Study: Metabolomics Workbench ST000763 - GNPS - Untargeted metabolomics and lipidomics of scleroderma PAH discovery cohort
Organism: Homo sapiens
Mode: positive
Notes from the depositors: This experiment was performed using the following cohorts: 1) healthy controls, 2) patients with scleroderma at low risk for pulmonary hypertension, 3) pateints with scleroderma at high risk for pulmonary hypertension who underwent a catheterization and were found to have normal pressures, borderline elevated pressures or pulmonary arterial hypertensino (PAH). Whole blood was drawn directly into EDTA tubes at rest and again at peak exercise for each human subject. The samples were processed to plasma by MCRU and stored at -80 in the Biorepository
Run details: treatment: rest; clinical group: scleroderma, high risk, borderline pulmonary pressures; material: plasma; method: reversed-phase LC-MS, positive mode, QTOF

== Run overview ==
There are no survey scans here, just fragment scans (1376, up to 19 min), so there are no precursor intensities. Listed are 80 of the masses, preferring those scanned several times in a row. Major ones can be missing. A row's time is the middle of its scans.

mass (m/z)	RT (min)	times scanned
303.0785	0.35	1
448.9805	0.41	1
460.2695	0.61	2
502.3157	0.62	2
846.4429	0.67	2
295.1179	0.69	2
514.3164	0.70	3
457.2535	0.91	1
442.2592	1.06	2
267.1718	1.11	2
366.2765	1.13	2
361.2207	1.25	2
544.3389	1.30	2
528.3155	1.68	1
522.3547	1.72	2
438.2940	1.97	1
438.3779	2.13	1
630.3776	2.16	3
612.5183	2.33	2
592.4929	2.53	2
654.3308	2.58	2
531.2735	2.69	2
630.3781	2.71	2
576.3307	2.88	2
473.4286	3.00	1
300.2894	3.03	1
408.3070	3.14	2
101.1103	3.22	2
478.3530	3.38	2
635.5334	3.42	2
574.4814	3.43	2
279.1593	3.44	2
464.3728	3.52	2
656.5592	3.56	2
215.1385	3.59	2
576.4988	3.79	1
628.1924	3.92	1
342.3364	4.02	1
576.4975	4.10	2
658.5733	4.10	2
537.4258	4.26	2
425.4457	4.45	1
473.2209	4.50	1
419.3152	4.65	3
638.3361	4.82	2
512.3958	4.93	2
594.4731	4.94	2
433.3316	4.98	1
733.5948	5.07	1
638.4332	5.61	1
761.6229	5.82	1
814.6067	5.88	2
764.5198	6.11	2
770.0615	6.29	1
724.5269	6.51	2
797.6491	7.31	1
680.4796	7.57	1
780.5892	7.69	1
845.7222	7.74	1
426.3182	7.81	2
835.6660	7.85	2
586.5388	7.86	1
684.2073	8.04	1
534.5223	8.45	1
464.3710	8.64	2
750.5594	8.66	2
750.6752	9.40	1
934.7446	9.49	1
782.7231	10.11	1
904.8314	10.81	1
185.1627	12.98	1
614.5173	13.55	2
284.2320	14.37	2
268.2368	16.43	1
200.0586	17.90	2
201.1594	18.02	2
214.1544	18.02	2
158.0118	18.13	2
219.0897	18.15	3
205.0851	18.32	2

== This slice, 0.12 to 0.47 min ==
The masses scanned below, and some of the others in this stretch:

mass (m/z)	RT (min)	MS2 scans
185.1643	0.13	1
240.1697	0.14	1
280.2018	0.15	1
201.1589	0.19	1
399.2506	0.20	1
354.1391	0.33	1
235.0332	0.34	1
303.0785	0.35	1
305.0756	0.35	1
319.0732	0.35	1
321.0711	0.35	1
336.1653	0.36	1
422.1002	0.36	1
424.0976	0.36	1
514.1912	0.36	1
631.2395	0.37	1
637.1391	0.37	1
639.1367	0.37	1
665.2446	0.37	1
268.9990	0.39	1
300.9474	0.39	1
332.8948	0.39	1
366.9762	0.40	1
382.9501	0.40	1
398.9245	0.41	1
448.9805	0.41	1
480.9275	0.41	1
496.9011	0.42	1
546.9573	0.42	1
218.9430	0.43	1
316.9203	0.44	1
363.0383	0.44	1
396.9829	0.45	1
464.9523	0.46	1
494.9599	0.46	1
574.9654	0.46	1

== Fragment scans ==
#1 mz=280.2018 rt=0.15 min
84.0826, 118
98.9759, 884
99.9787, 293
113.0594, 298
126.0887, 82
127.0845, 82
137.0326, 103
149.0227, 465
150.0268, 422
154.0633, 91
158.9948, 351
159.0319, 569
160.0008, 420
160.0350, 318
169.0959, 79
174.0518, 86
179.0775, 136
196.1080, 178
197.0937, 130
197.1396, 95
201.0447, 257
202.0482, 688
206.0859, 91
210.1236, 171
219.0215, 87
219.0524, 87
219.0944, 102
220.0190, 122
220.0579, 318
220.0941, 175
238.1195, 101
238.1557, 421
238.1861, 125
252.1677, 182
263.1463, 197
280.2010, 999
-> Mass differences fit C3H6 to 238.1557.

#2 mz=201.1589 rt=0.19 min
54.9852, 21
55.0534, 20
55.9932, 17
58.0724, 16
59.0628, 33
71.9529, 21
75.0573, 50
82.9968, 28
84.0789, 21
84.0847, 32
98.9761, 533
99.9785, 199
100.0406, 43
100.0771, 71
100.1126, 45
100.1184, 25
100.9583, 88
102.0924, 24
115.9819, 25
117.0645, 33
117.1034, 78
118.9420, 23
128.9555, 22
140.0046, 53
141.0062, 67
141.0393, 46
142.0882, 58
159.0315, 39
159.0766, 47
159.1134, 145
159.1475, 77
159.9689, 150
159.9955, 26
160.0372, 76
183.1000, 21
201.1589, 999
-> Mass differences fit C2H2O to 159.1475, C3H6 to 159.1134. Small ions: 100.1126 C6H14N+.

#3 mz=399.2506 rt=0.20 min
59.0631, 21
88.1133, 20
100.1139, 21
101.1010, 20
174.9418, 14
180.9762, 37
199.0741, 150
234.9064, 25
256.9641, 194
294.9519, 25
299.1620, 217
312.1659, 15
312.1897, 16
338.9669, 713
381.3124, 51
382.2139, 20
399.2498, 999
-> Best ion formula, uncertain: C18H40O7P+.

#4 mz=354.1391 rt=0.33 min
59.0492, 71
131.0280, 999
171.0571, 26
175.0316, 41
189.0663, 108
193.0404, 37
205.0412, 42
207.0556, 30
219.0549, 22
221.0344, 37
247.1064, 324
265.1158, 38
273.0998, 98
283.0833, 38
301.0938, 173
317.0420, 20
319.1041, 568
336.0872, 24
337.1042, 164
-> Mass differences fit H2O + NH3 to 319.1041. Small ions: 59.0492 C3H7O+.

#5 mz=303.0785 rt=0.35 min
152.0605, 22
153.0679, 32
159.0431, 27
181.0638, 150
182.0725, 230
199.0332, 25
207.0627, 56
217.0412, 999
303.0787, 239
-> Best ion formula, uncertain: C17H16ClO3+. Confidence 0.77.
Assigned peaks: 303.0787 = C17H16ClO3+ precursor; 217.0412 = C13H10ClO+ (C4H6O2 lost); 182.0725 = C13H10O+•; 181.0638 = C13H9O+

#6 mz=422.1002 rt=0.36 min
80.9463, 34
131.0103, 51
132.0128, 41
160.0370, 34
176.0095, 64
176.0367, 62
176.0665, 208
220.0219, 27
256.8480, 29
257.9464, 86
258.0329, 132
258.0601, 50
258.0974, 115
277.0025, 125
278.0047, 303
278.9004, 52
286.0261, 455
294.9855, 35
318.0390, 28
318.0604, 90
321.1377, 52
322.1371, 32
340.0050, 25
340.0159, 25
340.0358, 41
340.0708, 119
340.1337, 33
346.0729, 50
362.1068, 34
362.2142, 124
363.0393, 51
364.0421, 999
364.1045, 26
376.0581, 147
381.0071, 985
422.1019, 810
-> Best ion formula, uncertain: C20H21ClNO7+.

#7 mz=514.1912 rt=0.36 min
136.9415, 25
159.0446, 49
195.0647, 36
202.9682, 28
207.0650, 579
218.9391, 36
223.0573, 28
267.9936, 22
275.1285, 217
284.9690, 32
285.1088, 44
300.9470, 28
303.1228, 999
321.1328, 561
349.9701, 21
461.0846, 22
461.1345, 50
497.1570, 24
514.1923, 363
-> Tentatively mycophenolic acid acyl glucuronide, COc1c(C)c2c(c(O)c1CC=C(C)CCC(=O)OC1OC(C(=O)O)C(O)C(O)C1O)C(=O)OC2 or a related isomer (C23H28O12, [M+NH4]+). Confidence 0.68.
Assigned peaks: 514.1923 = C23H32NO12+ precursor; 321.1328 = C17H21O6+; 303.1228 = C17H19O5+; 275.1285 = C16H19O4+; 207.0650 = C11H11O4+; 159.0446 = C10H7O2+

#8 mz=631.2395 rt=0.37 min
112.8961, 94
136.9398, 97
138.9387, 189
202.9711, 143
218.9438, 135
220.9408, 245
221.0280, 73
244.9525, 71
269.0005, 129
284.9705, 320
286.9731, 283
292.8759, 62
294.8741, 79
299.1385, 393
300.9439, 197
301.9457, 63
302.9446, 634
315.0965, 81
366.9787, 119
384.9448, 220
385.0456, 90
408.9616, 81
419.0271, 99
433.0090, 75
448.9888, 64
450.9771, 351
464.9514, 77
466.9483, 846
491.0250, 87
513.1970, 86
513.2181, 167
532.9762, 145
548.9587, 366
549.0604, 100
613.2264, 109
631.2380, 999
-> Best ion formula, uncertain: C33H35N4O9+. A better scan would help confirm this.

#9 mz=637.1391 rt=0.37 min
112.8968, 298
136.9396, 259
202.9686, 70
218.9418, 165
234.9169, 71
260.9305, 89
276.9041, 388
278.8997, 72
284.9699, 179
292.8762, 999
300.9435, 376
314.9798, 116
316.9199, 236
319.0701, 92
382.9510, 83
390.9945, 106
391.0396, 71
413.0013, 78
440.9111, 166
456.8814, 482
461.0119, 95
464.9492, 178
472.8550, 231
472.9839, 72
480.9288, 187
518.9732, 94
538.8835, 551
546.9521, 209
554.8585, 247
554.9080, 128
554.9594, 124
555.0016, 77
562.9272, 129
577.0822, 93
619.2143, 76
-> Best ion formula, uncertain: C34H31Cl2O8+. Another ion of the same compound would help confirm this. Some main peaks are unassigned, so the spectrum may be mixed.

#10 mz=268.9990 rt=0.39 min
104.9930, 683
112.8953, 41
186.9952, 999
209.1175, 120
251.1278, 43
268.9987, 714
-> Reads as salt cluster ion (C6H9O6Na4+). Confidence 0.97.

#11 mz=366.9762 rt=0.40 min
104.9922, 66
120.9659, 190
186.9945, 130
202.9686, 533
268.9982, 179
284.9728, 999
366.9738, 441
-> Likely inorganic or metal-containing ion. Confidence 0.80.

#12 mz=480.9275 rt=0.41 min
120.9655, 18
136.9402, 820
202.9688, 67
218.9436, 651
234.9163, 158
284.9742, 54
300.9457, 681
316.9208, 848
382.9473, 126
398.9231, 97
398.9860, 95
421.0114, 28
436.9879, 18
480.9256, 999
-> Likely inorganic or metal-containing ion. Confidence 0.80.

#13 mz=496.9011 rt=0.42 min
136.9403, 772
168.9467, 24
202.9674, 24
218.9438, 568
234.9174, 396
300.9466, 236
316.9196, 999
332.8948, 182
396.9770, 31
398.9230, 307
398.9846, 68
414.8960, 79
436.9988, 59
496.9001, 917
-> Likely inorganic or metal-containing ion. Confidence 0.80.

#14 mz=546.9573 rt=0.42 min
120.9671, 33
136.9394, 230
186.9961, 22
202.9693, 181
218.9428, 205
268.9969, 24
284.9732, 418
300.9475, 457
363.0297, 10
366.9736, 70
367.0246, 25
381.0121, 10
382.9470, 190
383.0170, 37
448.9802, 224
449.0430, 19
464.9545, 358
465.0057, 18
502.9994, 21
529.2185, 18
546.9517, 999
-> Likely inorganic or metal-containing ion. Confidence 0.80.

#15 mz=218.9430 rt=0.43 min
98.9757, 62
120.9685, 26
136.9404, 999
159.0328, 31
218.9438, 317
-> Likely inorganic or metal-containing ion. Confidence 0.80.

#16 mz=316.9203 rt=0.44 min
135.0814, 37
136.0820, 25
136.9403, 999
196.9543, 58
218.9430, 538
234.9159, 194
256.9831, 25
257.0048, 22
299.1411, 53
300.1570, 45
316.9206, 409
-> Reads as salt cluster ion (C4H9O8PNaK2+). Confidence 0.97.

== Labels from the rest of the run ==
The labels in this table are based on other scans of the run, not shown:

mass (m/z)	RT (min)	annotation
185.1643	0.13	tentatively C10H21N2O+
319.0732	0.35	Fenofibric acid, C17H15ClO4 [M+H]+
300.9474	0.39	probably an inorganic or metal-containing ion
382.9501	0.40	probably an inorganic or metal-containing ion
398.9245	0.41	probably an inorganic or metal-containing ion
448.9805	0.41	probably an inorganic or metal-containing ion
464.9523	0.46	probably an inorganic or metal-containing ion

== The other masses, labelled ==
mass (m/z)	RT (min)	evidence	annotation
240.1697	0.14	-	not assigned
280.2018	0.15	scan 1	not assigned
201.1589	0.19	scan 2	not assigned
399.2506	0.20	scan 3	tentatively C18H40O7P+
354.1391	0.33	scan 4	not assigned
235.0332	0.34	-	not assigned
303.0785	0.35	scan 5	tentatively C17H16ClO3+
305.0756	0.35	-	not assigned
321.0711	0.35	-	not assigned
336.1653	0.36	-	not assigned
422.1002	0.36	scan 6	tentatively C20H21ClNO7+
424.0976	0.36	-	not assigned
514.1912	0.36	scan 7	tentatively mycophenolic acid acyl glucuronide or an isomer, C23H28O12 [M+NH4]+
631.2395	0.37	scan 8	tentatively C33H35N4O9+
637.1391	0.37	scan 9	tentatively C34H31Cl2O8+ (the spectrum may be mixed)
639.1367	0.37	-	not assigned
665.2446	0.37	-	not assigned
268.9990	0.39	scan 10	probably a salt cluster ion
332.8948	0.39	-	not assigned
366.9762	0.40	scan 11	probably an inorganic or metal-containing ion
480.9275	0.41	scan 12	probably an inorganic or metal-containing ion
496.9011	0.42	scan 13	probably an inorganic or metal-containing ion
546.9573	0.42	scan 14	probably an inorganic or metal-containing ion
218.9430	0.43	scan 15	probably an inorganic or metal-containing ion
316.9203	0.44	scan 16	probably a salt cluster ion
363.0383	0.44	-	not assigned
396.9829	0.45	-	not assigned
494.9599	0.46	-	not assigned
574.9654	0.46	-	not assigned